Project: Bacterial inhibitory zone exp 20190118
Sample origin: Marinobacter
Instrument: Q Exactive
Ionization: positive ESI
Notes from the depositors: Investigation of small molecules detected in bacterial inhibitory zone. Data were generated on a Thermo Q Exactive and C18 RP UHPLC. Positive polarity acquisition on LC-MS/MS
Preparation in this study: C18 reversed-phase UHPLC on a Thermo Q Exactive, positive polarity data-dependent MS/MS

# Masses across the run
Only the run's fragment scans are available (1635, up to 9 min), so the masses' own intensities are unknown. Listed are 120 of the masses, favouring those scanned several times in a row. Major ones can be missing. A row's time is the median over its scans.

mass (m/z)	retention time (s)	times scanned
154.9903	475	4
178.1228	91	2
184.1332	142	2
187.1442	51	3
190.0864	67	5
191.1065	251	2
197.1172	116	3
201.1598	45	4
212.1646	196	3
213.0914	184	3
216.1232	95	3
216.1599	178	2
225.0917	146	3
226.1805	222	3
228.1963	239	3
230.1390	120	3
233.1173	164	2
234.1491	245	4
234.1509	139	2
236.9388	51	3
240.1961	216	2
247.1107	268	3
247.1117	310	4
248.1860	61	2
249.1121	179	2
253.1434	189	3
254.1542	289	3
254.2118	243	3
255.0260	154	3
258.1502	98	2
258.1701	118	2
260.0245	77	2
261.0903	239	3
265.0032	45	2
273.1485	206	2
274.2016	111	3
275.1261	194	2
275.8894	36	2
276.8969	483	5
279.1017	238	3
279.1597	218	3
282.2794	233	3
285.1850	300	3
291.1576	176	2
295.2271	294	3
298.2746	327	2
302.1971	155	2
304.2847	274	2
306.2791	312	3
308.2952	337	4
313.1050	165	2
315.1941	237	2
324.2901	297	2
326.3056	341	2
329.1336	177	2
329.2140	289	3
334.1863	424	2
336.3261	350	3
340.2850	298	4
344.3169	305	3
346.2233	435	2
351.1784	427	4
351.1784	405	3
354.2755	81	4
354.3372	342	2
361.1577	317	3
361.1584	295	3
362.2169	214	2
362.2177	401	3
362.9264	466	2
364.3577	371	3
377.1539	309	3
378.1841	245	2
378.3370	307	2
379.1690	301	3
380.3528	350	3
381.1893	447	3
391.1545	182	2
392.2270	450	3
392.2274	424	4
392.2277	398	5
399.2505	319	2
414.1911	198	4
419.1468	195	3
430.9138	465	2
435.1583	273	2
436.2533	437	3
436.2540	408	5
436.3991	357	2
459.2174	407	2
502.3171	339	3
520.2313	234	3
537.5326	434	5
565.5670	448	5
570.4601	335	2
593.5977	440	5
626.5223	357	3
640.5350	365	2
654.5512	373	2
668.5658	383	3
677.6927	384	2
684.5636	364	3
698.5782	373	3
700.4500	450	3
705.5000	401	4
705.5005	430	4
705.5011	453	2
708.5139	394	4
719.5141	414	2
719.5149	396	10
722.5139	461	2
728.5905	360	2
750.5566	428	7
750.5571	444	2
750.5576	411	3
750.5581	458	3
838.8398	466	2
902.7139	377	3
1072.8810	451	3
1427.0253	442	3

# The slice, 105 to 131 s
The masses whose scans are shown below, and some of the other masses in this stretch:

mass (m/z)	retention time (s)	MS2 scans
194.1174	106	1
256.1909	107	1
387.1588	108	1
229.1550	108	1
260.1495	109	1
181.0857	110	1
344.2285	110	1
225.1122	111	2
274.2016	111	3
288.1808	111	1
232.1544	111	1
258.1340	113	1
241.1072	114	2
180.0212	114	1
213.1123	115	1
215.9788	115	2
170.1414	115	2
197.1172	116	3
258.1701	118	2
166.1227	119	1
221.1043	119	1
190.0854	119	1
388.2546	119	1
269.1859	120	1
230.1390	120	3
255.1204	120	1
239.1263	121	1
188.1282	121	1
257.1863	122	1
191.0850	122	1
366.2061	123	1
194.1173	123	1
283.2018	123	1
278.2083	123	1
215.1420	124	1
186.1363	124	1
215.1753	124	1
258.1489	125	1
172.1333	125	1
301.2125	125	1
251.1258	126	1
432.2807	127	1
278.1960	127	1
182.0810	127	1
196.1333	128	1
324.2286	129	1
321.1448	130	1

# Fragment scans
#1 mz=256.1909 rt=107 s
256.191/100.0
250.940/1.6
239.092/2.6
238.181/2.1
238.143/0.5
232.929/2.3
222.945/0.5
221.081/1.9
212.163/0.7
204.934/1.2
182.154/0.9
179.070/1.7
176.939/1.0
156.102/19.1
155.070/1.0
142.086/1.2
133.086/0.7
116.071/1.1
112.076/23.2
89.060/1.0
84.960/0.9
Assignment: The ion is C14H26NO3+.
Peak formulas, by exact mass: 256.191 = C14H26NO3+ (precursor) | 238.181 = C14H24NO2+ (loss of H2O) | 156.102 = C8H14NO2+ (loss of C6H12O) | 155.070 = C8H11O3+ (loss of C6H15N) | 142.086 = C7H12NO2+ (loss of C7H14O) | 116.071 = C5H10NO2+ (loss of C9H16O) | 112.076 = C6H10NO+ (loss of C8H16O2)

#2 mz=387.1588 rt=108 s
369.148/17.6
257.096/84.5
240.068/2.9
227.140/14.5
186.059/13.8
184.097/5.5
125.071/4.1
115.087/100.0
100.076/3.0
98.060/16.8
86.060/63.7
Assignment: Ion C17H27N2O6S+, likely [M+H]+ of C17H26N2O6S; structure open.
Peak formulas, by exact mass: 369.148 = C17H25N2O5S+ (loss of H2O) | 257.096 = C11H17N2O3S+ (loss of C6H10O3) | 227.140 = C11H19N2O3+ (loss of C6H8O3S) | 186.059 = C8H12NO2S+ | 184.097 = C9H14NO3+ | 125.071 = C6H9N2O+ | 115.087 = C5H11N2O+ | 98.060 = C5H8NO+ | 86.060 = C4H8NO+

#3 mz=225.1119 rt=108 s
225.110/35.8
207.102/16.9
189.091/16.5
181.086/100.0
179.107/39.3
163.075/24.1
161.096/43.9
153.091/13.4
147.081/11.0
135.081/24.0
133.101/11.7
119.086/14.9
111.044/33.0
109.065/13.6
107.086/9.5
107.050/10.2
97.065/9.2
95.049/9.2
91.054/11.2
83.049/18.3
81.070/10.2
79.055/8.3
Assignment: The ion is C12H17O4+.
Peak formulas, by exact mass: 225.110 = C12H17O4+ (precursor) | 207.102 = C12H15O3+ (loss of H2O) | 189.091 = C12H13O2+ (loss of 2 H2O) | 181.086 = C10H13O3+ (loss of C2H4O) | 179.107 = C11H15O2+ (loss of CH2O2) | 163.075 = C10H11O2+ (loss of C2H6O2) | 161.096 = C11H13O+ (loss of CH2O2 + H2O) | 153.091 = C9H13O2+ (loss of C3H4O2) | 147.081 = C10H11O+ (loss of C2H6O3) | 135.081 = C9H11O+ (loss of C3H6O3) | 133.101 = C10H13+ (loss of C2H4O4) | 119.086 = C9H11+ (loss of C3H6O4) | 111.044 = C6H7O2+ (loss of C6H10O2) | 109.065 = C7H9O+ (loss of C5H8O3) | 107.086 = C8H11+ (loss of C4H6O4) | 107.050 = C7H7O+ (loss of C5H10O3) | 97.065 = C6H9O+ (loss of C6H8O3) | 95.049 = C6H7O+ (loss of C6H10O3) | 91.054 = C7H7+ (loss of C5H10O4) | 83.049 = C5H7O+ (loss of C7H10O3) | 81.070 = C6H9+ (loss of C6H8O4) | 79.055 = C6H7+ (loss of C6H10O4)

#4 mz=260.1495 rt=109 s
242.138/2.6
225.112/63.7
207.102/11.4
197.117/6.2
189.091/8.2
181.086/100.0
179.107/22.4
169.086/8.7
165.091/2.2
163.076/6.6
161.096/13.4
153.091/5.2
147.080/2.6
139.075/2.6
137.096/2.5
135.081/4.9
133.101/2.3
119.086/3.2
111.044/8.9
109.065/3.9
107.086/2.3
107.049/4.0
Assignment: Ion C12H22NO5+, likely [M+NH4]+ of C12H18O5; structure open.
Peak formulas, by exact mass: 225.112 = C12H17O4+ (loss of H2O + NH3) | 207.102 = C12H15O3+ (loss of 2 H2O + NH3) | 197.117 = C11H17O3+ (loss of CH5NO2) | 189.091 = C12H13O2+ | 181.086 = C10H13O3+ | 179.107 = C11H15O2+ | 169.086 = C9H13O3+ (loss of C3H9NO2) | 163.076 = C10H11O2+ | 161.096 = C11H13O+ | 153.091 = C9H13O2+ (loss of C3H9NO3) | 135.081 = C9H11O+ | 111.044 = C6H7O2+ (loss of C6H15NO3)

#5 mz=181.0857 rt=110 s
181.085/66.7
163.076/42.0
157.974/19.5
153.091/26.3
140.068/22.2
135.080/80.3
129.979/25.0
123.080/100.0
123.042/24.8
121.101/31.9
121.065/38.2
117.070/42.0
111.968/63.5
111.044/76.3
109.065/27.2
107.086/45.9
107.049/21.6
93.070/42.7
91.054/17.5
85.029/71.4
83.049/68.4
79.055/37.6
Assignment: The ion is C10H13O3+.
Peak formulas, by exact mass: 181.085 = C10H13O3+ (precursor) | 163.076 = C10H11O2+ (loss of H2O) | 153.091 = C9H13O2+ (loss of CO) | 135.080 = C9H11O+ (loss of CH2O2) | 123.080 = C8H11O+ (loss of C2H2O2) | 121.065 = C8H9O+ (loss of C2H4O2) | 117.070 = C9H9+ (loss of CH2O2 + H2O) | 111.044 = C6H7O2+ (loss of C4H6O) | 109.065 = C7H9O+ (loss of C3H4O2) | 107.086 = C8H11+ (loss of C2H2O3) | 107.049 = C7H7O+ (loss of C3H6O2) | 93.070 = C7H9+ (loss of C3H4O3) | 91.054 = C7H7+ (loss of C3H6O3) | 85.029 = C4H5O2+ (loss of C6H8O) | 83.049 = C5H7O+ (loss of C5H6O2) | 79.055 = C6H7+ (loss of C4H6O3)

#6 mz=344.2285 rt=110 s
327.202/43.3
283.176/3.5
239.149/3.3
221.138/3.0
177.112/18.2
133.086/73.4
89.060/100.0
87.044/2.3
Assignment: Best structure, with high confidence: heptaethylene glycol, OCCOCCOCCOCCOCCOCCOCCO (C14H30O8, [M+NH4]+).
Peak formulas, by exact mass: 327.202 = C14H31O8+ (loss of NH3) | 177.112 = C8H17O4+ | 133.086 = C6H13O3+ | 89.060 = C4H9O2+
Structure candidates for C14H30O8 [M+NH4]+, most likely first: heptaethylene glycol, OCCOCCOCCOCCOCCOCCOCCO: 0.96 | something else: 0.04

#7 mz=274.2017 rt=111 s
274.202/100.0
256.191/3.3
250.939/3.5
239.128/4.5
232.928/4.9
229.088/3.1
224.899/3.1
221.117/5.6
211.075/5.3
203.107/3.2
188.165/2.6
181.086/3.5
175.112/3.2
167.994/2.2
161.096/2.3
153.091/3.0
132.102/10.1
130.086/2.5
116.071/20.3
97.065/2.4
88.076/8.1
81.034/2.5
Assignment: The ion is C14H28NO4+.
Peak formulas, by exact mass: 274.202 = C14H28NO4+ (precursor) | 256.191 = C14H26NO3+ (loss of H2O) | 188.165 = C10H22NO2+ (loss of C4H6O2) | 175.112 = C12H15O+ | 161.096 = C11H13O+ | 132.102 = C6H14NO2+ (loss of C8H14O2) | 130.086 = C6H12NO2+ (loss of C8H16O2) | 116.071 = C5H10NO2+ (loss of C9H18O2) | 97.065 = C6H9O+ (loss of C8H19NO3) | 88.076 = C4H10NO+ (loss of C10H18O3) | 81.034 = C5H5O+

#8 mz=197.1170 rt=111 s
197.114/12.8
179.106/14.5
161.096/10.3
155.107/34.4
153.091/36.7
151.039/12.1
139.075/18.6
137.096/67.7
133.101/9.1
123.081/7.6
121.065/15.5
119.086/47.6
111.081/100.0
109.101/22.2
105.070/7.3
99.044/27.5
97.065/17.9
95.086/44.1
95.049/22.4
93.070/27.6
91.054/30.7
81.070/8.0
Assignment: The ion is C11H17O3+.
Peak formulas, by exact mass: 179.106 = C11H15O2+ (loss of H2O) | 161.096 = C11H13O+ (loss of 2 H2O) | 155.107 = C9H15O2+ (loss of C2H2O) | 153.091 = C9H13O2+ (loss of C2H4O) | 139.075 = C8H11O2+ (loss of C3H6O) | 137.096 = C9H13O+ (loss of C2H4O2) | 133.101 = C10H13+ (loss of CH2O2 + H2O) | 123.081 = C8H11O+ (loss of C3H6O2) | 121.065 = C8H9O+ (loss of C3H8O2) | 119.086 = C9H11+ (loss of C2H6O3) | 111.081 = C7H11O+ (loss of C4H6O2) | 109.101 = C8H13+ (loss of C3H4O3) | 105.070 = C8H9+ (loss of C3H8O3) | 99.044 = C5H7O2+ (loss of C6H10O) | 97.065 = C6H9O+ (loss of C5H8O2) | 95.086 = C7H11+ (loss of C4H6O3) | 95.049 = C6H7O+ (loss of C5H10O2) | 93.070 = C7H9+ (loss of C4H8O3) | 91.054 = C7H7+ (loss of C4H10O3) | 81.070 = C6H9+ (loss of C5H8O3)

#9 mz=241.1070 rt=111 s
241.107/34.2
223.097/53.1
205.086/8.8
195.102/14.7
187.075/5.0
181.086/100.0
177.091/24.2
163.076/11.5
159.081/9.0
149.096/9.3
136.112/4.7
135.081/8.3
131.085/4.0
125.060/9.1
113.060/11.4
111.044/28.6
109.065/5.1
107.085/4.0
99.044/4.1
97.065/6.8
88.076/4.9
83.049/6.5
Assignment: The ion is C12H17O5+.
Peak formulas, by exact mass: 241.107 = C12H17O5+ (precursor) | 223.097 = C12H15O4+ (loss of H2O) | 205.086 = C12H13O3+ (loss of 2 H2O) | 195.102 = C11H15O3+ (loss of CH2O2) | 187.075 = C12H11O2+ (loss of 3 H2O) | 181.086 = C10H13O3+ (loss of C2H4O2) | 177.091 = C11H13O2+ (loss of CH2O2 + H2O) | 163.076 = C10H11O2+ (loss of C2H6O3) | 159.081 = C11H11O+ | 149.096 = C10H13O+ (loss of C2H4O4) | 135.081 = C9H11O+ (loss of C3H6O4) | 131.085 = C10H11+ (loss of C2H6O5) | 125.060 = C7H9O2+ (loss of C5H8O3) | 113.060 = C6H9O2+ (loss of C6H8O3) | 111.044 = C6H7O2+ (loss of C6H10O3) | 109.065 = C7H9O+ (loss of C5H8O4) | 107.085 = C8H11+ (loss of C4H6O5) | 99.044 = C5H7O2+ (loss of C7H10O3) | 97.065 = C6H9O+ (loss of C6H8O4) | 83.049 = C5H7O+ (loss of C7H10O4)

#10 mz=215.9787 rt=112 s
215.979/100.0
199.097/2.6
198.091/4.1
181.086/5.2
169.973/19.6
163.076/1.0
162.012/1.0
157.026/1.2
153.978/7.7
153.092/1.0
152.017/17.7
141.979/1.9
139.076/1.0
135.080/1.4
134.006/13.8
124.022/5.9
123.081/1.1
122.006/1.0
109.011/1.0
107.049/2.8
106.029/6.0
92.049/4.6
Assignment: [M+H]+ of C7H5NO3S2. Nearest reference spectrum 2-Benzothiazolesulfonic acid, O=S(=O)(O)c1nc2ccccc2s1; the fit is partial, so an isomer is as likely.
Peak formulas, by exact mass: 215.979 = C7H6NO3S2+ (precursor) | 169.973 = C6H4NOS2+ (loss of CH2O2) | 153.978 = C6H4NS2+ (loss of CH2O3) | 152.017 = C7H6NOS+ (loss of O2S) | 141.979 = C5H4NS2+ (loss of C2H2O3) | 134.006 = C7H4NS+ (loss of H2O3S) | 124.022 = C6H6NS+ (loss of CO3S) | 122.006 = C6H4NS+ (loss of CH2O3S) | 109.011 = C6H5S+ (loss of CHNO3S) | 106.029 = C6H4NO+ (loss of CH2O2S2) | 92.049 = C6H6N+ (loss of CO3S2)

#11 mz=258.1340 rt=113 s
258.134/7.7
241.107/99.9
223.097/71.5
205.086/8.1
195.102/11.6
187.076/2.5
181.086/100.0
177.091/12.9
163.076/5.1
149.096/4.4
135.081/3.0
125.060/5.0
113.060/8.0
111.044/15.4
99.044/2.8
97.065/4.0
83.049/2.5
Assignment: Ion C12H20NO5+, likely [M+NH4]+ of C12H16O5; structure open.
Peak formulas, by exact mass: 258.134 = C12H20NO5+ (precursor) | 241.107 = C12H17O5+ (loss of NH3) | 223.097 = C12H15O4+ (loss of H2O + NH3) | 205.086 = C12H13O3+ (loss of 2 H2O + NH3) | 195.102 = C11H15O3+ (loss of CH5NO2) | 181.086 = C10H13O3+ (loss of C2H7NO2) | 177.091 = C11H13O2+ | 163.076 = C10H11O2+ | 149.096 = C10H13O+ (loss of C2H7NO4) | 125.060 = C7H9O2+ (loss of C5H11NO3) | 113.060 = C6H9O2+ (loss of C6H11NO3) | 111.044 = C6H7O2+ (loss of C6H13NO3)

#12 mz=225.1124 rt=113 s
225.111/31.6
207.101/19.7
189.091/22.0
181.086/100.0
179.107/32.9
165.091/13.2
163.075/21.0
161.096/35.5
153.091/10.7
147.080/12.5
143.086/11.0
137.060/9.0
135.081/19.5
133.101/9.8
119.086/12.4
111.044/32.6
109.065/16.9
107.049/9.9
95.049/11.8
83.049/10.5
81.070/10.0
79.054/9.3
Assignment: Comes out with scan 4, and together they fit one molecule, C12H18O5, as [M+NH4]+ there and [M+H-H2O]+ here. That would make the ion C12H17O4+.
Peak formulas, by exact mass: 225.111 = C12H17O4+ (precursor) | 207.101 = C12H15O3+ (loss of H2O) | 189.091 = C12H13O2+ (loss of 2 H2O) | 181.086 = C10H13O3+ (loss of C2H4O) | 179.107 = C11H15O2+ (loss of CH2O2) | 165.091 = C10H13O2+ (loss of C2H4O2) | 163.075 = C10H11O2+ (loss of C2H6O2) | 161.096 = C11H13O+ (loss of CH2O2 + H2O) | 153.091 = C9H13O2+ (loss of C3H4O2) | 147.080 = C10H11O+ (loss of C2H6O3) | 143.086 = C11H11+ | 137.060 = C8H9O2+ (loss of C4H8O2) | 135.081 = C9H11O+ (loss of C3H6O3) | 133.101 = C10H13+ (loss of C2H4O4) | 119.086 = C9H11+ (loss of C3H6O4) | 111.044 = C6H7O2+ (loss of C6H10O2) | 109.065 = C7H9O+ (loss of C5H8O3) | 107.049 = C7H7O+ (loss of C5H10O3) | 95.049 = C6H7O+ (loss of C6H10O3) | 83.049 = C5H7O+ (loss of C7H10O3) | 81.070 = C6H9+ (loss of C6H8O4) | 79.054 = C6H7+ (loss of C6H10O4)

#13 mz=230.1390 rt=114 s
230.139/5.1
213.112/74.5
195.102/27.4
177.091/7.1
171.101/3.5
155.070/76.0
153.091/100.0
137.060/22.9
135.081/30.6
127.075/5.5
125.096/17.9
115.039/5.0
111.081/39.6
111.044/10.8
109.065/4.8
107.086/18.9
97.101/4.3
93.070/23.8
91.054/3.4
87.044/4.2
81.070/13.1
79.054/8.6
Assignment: The ion is C11H20NO4+.
Peak formulas, by exact mass: 230.139 = C11H20NO4+ (precursor) | 213.112 = C11H17O4+ (loss of NH3) | 195.102 = C11H15O3+ (loss of H2O + NH3) | 177.091 = C11H13O2+ (loss of 2 H2O + NH3) | 155.070 = C8H11O3+ (loss of C3H9NO) | 153.091 = C9H13O2+ (loss of C2H7NO2) | 137.060 = C8H9O2+ | 135.081 = C9H11O+ | 127.075 = C7H11O2+ (loss of C4H9NO2) | 125.096 = C8H13O+ (loss of C3H7NO3) | 115.039 = C5H7O3+ (loss of C6H13NO) | 111.081 = C7H11O+ (loss of C4H9NO3) | 111.044 = C6H7O2+ (loss of C5H13NO2) | 109.065 = C7H9O+ (loss of C4H11NO3) | 107.086 = C8H11+ (loss of C3H9NO4) | 97.101 = C7H13+ (loss of C4H7NO4) | 93.070 = C7H9+ (loss of C4H11NO4) | 87.044 = C4H7O2+ (loss of C7H13NO2) | 81.070 = C6H9+ (loss of C5H11NO4) | 79.054 = C6H7+ (loss of C5H13NO4)

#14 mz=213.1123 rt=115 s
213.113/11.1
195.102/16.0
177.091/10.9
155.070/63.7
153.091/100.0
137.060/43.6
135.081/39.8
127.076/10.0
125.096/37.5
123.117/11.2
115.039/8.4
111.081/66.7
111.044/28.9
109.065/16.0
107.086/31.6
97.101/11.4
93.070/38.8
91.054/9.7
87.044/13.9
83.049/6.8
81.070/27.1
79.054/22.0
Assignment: The ion is C11H17O4+.
Peak formulas, by exact mass: 213.113 = C11H17O4+ (precursor) | 195.102 = C11H15O3+ (loss of H2O) | 177.091 = C11H13O2+ (loss of 2 H2O) | 155.070 = C8H11O3+ (loss of C3H6O) | 153.091 = C9H13O2+ (loss of C2H4O2) | 137.060 = C8H9O2+ (loss of C3H8O2) | 135.081 = C9H11O+ (loss of C2H6O3) | 127.076 = C7H11O2+ (loss of C4H6O2) | 125.096 = C8H13O+ (loss of C3H4O3) | 123.117 = C9H15+ (loss of C2H2O4) | 115.039 = C5H7O3+ (loss of C6H10O) | 111.081 = C7H11O+ (loss of C4H6O3) | 111.044 = C6H7O2+ (loss of C5H10O2) | 109.065 = C7H9O+ (loss of C4H8O3) | 107.086 = C8H11+ (loss of C3H6O4) | 97.101 = C7H13+ (loss of C4H4O4) | 93.070 = C7H9+ (loss of C4H8O4) | 91.054 = C7H7+ (loss of C4H10O4) | 87.044 = C4H7O2+ (loss of C7H10O2) | 83.049 = C5H7O+ (loss of C6H10O3) | 81.070 = C6H9+ (loss of C5H8O4) | 79.054 = C6H7+ (loss of C5H10O4)

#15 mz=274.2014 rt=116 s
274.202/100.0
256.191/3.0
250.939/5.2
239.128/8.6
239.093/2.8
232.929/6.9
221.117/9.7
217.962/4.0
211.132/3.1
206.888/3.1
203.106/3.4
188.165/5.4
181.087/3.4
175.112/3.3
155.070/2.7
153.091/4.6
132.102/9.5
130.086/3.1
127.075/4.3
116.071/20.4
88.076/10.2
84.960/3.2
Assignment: The ion is C14H28NO4+.
Peak formulas, by exact mass: 274.202 = C14H28NO4+ (precursor) | 256.191 = C14H26NO3+ (loss of H2O) | 188.165 = C10H22NO2+ (loss of C4H6O2) | 175.112 = C12H15O+ | 132.102 = C6H14NO2+ (loss of C8H14O2) | 130.086 = C6H12NO2+ (loss of C8H16O2) | 127.075 = C7H11O2+ (loss of C7H17NO2) | 116.071 = C5H10NO2+ (loss of C9H18O2) | 88.076 = C4H10NO+ (loss of C10H18O3)

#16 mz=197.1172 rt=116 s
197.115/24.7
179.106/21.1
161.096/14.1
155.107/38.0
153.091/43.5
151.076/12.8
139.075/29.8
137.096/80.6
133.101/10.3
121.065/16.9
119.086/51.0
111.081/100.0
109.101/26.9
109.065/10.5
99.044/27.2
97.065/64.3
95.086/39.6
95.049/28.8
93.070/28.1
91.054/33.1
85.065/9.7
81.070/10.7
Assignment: The ion is C11H17O3+.
Peak formulas, by exact mass: 197.115 = C11H17O3+ (precursor) | 179.106 = C11H15O2+ (loss of H2O) | 161.096 = C11H13O+ (loss of 2 H2O) | 155.107 = C9H15O2+ (loss of C2H2O) | 153.091 = C9H13O2+ (loss of C2H4O) | 151.076 = C9H11O2+ (loss of C2H6O) | 139.075 = C8H11O2+ (loss of C3H6O) | 137.096 = C9H13O+ (loss of C2H4O2) | 133.101 = C10H13+ (loss of CH2O2 + H2O) | 121.065 = C8H9O+ (loss of C3H8O2) | 119.086 = C9H11+ (loss of C2H6O3) | 111.081 = C7H11O+ (loss of C4H6O2) | 109.101 = C8H13+ (loss of C3H4O3) | 109.065 = C7H9O+ (loss of C4H8O2) | 99.044 = C5H7O2+ (loss of C6H10O) | 97.065 = C6H9O+ (loss of C5H8O2) | 95.086 = C7H11+ (loss of C4H6O3) | 95.049 = C6H7O+ (loss of C5H10O2) | 93.070 = C7H9+ (loss of C4H8O3) | 91.054 = C7H7+ (loss of C4H10O3) | 85.065 = C5H9O+ (loss of C6H8O2) | 81.070 = C6H9+ (loss of C5H8O3)

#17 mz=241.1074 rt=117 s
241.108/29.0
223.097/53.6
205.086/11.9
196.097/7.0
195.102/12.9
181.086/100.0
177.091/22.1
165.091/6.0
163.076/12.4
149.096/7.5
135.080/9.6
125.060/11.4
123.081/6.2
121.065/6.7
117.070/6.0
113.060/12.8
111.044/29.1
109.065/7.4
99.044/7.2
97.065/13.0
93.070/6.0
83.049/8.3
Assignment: Appears at about the same time as scan 11, and the two masses fit one molecule, C12H16O5, as [M+NH4]+ there and [M+H]+ here. So this ion is probably C12H17O5+.
Peak formulas, by exact mass: 241.108 = C12H17O5+ (precursor) | 223.097 = C12H15O4+ (loss of H2O) | 205.086 = C12H13O3+ (loss of 2 H2O) | 195.102 = C11H15O3+ (loss of CH2O2) | 181.086 = C10H13O3+ (loss of C2H4O2) | 177.091 = C11H13O2+ (loss of CH2O2 + H2O) | 165.091 = C10H13O2+ (loss of C2H4O3) | 163.076 = C10H11O2+ (loss of C2H6O3) | 149.096 = C10H13O+ (loss of C2H4O4) | 135.080 = C9H11O+ (loss of C3H6O4) | 125.060 = C7H9O2+ (loss of C5H8O3) | 123.081 = C8H11O+ (loss of C4H6O4) | 121.065 = C8H9O+ (loss of C4H8O4) | 117.070 = C9H9+ (loss of C3H8O5) | 113.060 = C6H9O2+ (loss of C6H8O3) | 111.044 = C6H7O2+ (loss of C6H10O3) | 109.065 = C7H9O+ (loss of C5H8O4) | 99.044 = C5H7O2+ (loss of C7H10O3) | 97.065 = C6H9O+ (loss of C6H8O4) | 93.070 = C7H9+ (loss of C5H8O5) | 83.049 = C5H7O+ (loss of C7H10O4)

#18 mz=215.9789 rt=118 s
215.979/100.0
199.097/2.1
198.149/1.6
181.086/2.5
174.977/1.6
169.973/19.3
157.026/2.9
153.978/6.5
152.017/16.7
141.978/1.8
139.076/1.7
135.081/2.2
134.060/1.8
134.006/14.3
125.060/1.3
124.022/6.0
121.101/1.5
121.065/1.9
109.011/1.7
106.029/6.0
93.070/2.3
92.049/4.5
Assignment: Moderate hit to 2-Benzothiazolesulfonic acid, O=S(=O)(O)c1nc2ccccc2s1; C7H5NO3S2 as [M+H]+. The formula is firmer than the structure.
Peak formulas, by exact mass: 215.979 = C7H6NO3S2+ (precursor) | 169.973 = C6H4NOS2+ (loss of CH2O2) | 153.978 = C6H4NS2+ (loss of CH2O3) | 152.017 = C7H6NOS+ (loss of O2S) | 141.978 = C5H4NS2+ (loss of C2H2O3) | 134.006 = C7H4NS+ (loss of H2O3S) | 124.022 = C6H6NS+ (loss of CO3S) | 109.011 = C6H5S+ (loss of CHNO3S) | 106.029 = C6H4NO+ (loss of CH2O2S2) | 92.049 = C6H6N+ (loss of CO3S2)

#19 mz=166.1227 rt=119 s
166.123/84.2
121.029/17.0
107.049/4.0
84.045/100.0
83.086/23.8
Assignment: The ion is C10H16NO+.
Peak formulas, by exact mass: 166.123 = C10H16NO+ (precursor) | 84.045 = C4H6NO+ (loss of C6H10) | 83.086 = C6H11+ (loss of C4H5NO)

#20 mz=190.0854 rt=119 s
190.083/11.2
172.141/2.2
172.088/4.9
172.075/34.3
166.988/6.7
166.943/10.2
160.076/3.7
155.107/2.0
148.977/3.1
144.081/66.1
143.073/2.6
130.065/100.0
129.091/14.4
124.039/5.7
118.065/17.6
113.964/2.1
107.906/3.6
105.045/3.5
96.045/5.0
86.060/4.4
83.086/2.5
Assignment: Ion C11H12NO2+, likely [M+H]+ of C11H11NO2; structure open. Likely class: Indoles and derivatives.
Peak formulas, by exact mass: 172.075 = C11H10NO+ (loss of H2O) | 144.081 = C10H10N+ (loss of CH2O2) | 130.065 = C9H8N+ (loss of C2H4O2) | 124.039 = C6H6NO2+ (loss of C5H6) | 118.065 = C8H8N+ (loss of C3H4O2) | 96.045 = C5H6NO+ (loss of C6H6O) | 86.060 = C4H8NO+ (loss of C7H4O)
Structure candidates for C11H11NO2 [M+H]+, most likely first: 2-hydroxy-3-(1H-indol-3-yl)propanal, O=CC(O)Cc1c[nH]c2ccccc12: 0.25 | 2-hydroxy-3-(1H-indol-2-yl)propanal, O=CC(O)Cc1cc2ccccc2[nH]1: 0.05 | something else: 0.70

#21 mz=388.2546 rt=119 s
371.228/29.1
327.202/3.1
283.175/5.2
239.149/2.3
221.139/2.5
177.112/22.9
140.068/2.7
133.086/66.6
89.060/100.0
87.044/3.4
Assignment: Best structure, with high confidence: Octaethylene glycol, OCCOCCOCCOCCOCCOCCOCCOCCO (C16H34O9, [M+NH4]+). Likely class: Organooxygen compounds.
Peak formulas, by exact mass: 371.228 = C16H35O9+ (loss of NH3) | 283.175 = C12H27O7+ (loss of C4H11NO2) | 177.112 = C8H17O4+ | 133.086 = C6H13O3+ | 89.060 = C4H9O2+
Structure candidates for C16H34O9 [M+NH4]+, most likely first: Octaethylene glycol, OCCOCCOCCOCCOCCOCCOCCOCCO: 0.91 | something else: 0.09

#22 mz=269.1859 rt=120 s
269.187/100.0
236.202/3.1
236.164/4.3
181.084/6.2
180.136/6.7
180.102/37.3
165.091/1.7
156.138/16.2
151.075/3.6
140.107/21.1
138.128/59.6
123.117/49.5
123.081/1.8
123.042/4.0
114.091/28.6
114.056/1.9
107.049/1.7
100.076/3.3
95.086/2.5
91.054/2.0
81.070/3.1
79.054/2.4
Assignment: The ion is C14H25N2O3+.
Peak formulas, by exact mass: 269.187 = C14H25N2O3+ (precursor) | 180.102 = C10H14NO2+ (loss of C4H11NO) | 156.138 = C9H18NO+ (loss of C5H7NO2) | 151.075 = C9H11O2+ (loss of C5H14N2O) | 140.107 = C8H14NO+ (loss of C6H11NO2) | 138.128 = C9H16N+ (loss of C5H9NO3) | 123.117 = C9H15+ (loss of C5H10N2O3) | 114.091 = C6H12NO+ (loss of C8H13NO2) | 100.076 = C5H10NO+ (loss of C9H15NO2) | 95.086 = C7H11+ (loss of C7H14N2O3) | 81.070 = C6H9+ (loss of C8H16N2O3)
Structure candidates for C14H24N2O3 [M+H]+, most likely first: CC1CC(=O)N(C2CC(C)(C)N(O)C(C)(C)C2)C1=O: 0.10 | something else: 0.90

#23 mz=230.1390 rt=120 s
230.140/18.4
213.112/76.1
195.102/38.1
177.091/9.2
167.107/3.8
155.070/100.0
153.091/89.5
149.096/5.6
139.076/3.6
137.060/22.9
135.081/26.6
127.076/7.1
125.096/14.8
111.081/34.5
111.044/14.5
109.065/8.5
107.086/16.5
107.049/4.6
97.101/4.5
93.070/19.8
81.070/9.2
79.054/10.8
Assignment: The ion is C11H20NO4+.
Peak formulas, by exact mass: 230.140 = C11H20NO4+ (precursor) | 213.112 = C11H17O4+ (loss of NH3) | 195.102 = C11H15O3+ (loss of H2O + NH3) | 177.091 = C11H13O2+ (loss of 2 H2O + NH3) | 155.070 = C8H11O3+ (loss of C3H9NO) | 153.091 = C9H13O2+ (loss of C2H7NO2) | 149.096 = C10H13O+ | 137.060 = C8H9O2+ | 135.081 = C9H11O+ | 127.076 = C7H11O2+ (loss of C4H9NO2) | 125.096 = C8H13O+ (loss of C3H7NO3) | 111.081 = C7H11O+ (loss of C4H9NO3) | 111.044 = C6H7O2+ (loss of C5H13NO2) | 109.065 = C7H9O+ (loss of C4H11NO3) | 107.086 = C8H11+ (loss of C3H9NO4) | 107.049 = C7H7O+ | 97.101 = C7H13+ (loss of C4H7NO4) | 93.070 = C7H9+ (loss of C4H11NO4) | 81.070 = C6H9+ (loss of C5H11NO4) | 79.054 = C6H7+ (loss of C5H13NO4)

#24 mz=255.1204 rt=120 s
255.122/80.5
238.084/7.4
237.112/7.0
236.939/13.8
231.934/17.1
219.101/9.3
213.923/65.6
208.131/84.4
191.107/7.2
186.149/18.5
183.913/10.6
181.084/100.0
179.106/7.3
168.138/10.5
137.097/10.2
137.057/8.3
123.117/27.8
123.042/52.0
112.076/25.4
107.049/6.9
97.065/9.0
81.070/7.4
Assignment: Ion C11H20NaO5+, likely [M+Na]+ of C11H20O5; structure open.
Peak formulas, by exact mass: 255.122 = C11H20NaO5+ (precursor) | 181.084 = C8H14NaO3+ (loss of C3H6O2) | 179.106 = C11H15O2+ | 137.097 = C9H13O+ | 137.057 = C6H10NaO2+ (loss of C5H10O3) | 123.117 = C9H15+ (loss of C2H5NaO5) | 123.042 = C5H8NaO2+ (loss of C6H12O3) | 107.049 = C7H7O+ | 97.065 = C6H9O+ (loss of C5H11NaO4) | 81.070 = C6H9+ (loss of C5H11NaO5)

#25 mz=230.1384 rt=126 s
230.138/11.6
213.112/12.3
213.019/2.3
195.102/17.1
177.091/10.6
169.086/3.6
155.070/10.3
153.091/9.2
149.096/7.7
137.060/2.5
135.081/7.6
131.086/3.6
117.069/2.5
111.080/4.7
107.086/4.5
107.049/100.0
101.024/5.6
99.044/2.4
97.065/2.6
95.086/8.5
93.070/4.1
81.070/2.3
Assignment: The ion is C11H20NO4+.
Peak formulas, by exact mass: 230.138 = C11H20NO4+ (precursor) | 213.112 = C11H17O4+ (loss of NH3) | 195.102 = C11H15O3+ (loss of H2O + NH3) | 177.091 = C11H13O2+ (loss of 2 H2O + NH3) | 155.070 = C8H11O3+ (loss of C3H9NO) | 153.091 = C9H13O2+ (loss of C2H7NO2) | 149.096 = C10H13O+ | 135.081 = C9H11O+ | 111.080 = C7H11O+ (loss of C4H9NO3) | 107.086 = C8H11+ (loss of C3H9NO4) | 107.049 = C7H7O+ | 101.024 = C4H5O3+ (loss of C7H15NO) | 95.086 = C7H11+ (loss of C4H9NO4) | 93.070 = C7H9+ (loss of C4H11NO4)

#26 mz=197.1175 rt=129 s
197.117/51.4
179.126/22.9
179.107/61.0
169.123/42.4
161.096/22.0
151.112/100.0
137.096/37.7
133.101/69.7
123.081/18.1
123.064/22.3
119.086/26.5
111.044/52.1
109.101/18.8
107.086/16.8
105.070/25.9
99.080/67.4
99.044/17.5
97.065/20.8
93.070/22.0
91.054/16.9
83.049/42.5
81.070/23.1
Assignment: Ion C11H17O3+, likely [M+H]+ of C11H16O3; structure open.
Peak formulas, by exact mass: 197.117 = C11H17O3+ (precursor) | 179.107 = C11H15O2+ (loss of H2O) | 169.123 = C10H17O2+ (loss of CO) | 161.096 = C11H13O+ (loss of 2 H2O) | 151.112 = C10H15O+ (loss of CH2O2) | 137.096 = C9H13O+ (loss of C2H4O2) | 133.101 = C10H13+ (loss of CH2O2 + H2O) | 123.081 = C8H11O+ (loss of C3H6O2) | 119.086 = C9H11+ (loss of C2H6O3) | 111.044 = C6H7O2+ (loss of C5H10O) | 109.101 = C8H13+ (loss of C3H4O3) | 107.086 = C8H11+ (loss of C3H6O3) | 105.070 = C8H9+ (loss of C3H8O3) | 99.080 = C6H11O+ (loss of C5H6O2) | 99.044 = C5H7O2+ (loss of C6H10O) | 97.065 = C6H9O+ (loss of C5H8O2) | 93.070 = C7H9+ (loss of C4H8O3) | 91.054 = C7H7+ (loss of C4H10O3) | 83.049 = C5H7O+ (loss of C6H10O2) | 81.070 = C6H9+ (loss of C5H8O3)

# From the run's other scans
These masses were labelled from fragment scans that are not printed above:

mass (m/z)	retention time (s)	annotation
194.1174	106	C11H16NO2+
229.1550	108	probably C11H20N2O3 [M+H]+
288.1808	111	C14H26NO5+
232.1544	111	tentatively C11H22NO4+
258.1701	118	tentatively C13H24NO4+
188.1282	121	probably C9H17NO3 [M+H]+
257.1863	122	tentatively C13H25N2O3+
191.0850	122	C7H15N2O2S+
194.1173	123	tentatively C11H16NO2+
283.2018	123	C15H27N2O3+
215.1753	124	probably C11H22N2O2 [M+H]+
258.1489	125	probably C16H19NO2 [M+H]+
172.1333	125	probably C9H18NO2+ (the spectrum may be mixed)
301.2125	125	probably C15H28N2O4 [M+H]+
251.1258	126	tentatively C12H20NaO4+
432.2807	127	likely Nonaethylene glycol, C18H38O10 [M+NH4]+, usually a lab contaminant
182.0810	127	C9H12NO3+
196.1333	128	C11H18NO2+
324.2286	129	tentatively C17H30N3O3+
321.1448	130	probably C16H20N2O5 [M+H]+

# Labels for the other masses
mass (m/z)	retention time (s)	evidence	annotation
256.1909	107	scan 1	C14H26NO3+
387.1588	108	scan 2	probably C17H26N2O6S [M+H]+
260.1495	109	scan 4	probably C12H18O5 [M+NH4]+
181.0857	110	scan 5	C10H13O3+
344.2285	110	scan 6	heptaethylene glycol, C14H30O8 [M+NH4]+, usually a lab contaminant
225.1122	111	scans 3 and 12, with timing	probably [M+H-H2O]+ of the molecule that gives 260.1495 (C12H18O5)
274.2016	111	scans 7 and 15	C14H28NO4+
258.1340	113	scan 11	probably C12H16O5 [M+NH4]+
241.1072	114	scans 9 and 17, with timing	probably [M+H]+ of the molecule that gives 258.1340 (C12H16O5)
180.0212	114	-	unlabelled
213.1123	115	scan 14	C11H17O4+
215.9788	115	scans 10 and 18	tentatively 2-Benzothiazolesulfonic acid or an isomer, C7H5NO3S2 [M+H]+, usually a lab contaminant
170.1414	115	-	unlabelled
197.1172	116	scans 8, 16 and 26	probably C11H16O3 [M+H]+
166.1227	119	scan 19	C10H16NO+
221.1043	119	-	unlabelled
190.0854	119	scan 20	probably C11H11NO2 [M+H]+
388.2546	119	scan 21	Octaethylene glycol, C16H34O9 [M+NH4]+, usually a lab contaminant
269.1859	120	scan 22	C14H25N2O3+
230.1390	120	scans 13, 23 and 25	C11H20NO4+
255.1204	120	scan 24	probably C11H20O5 [M+Na]+
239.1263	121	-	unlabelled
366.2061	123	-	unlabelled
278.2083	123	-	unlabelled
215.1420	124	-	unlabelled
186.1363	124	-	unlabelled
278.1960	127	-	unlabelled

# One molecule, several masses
- At 109 s, 2 masses probably come from one molecule, C12H18O5: 260.1495 [M+NH4]+ and 225.1122 [M+H-H2O]+.
- At 113 s, 2 masses probably come from one molecule, C12H16O5: 258.1340 [M+NH4]+ and 241.1072 [M+H]+.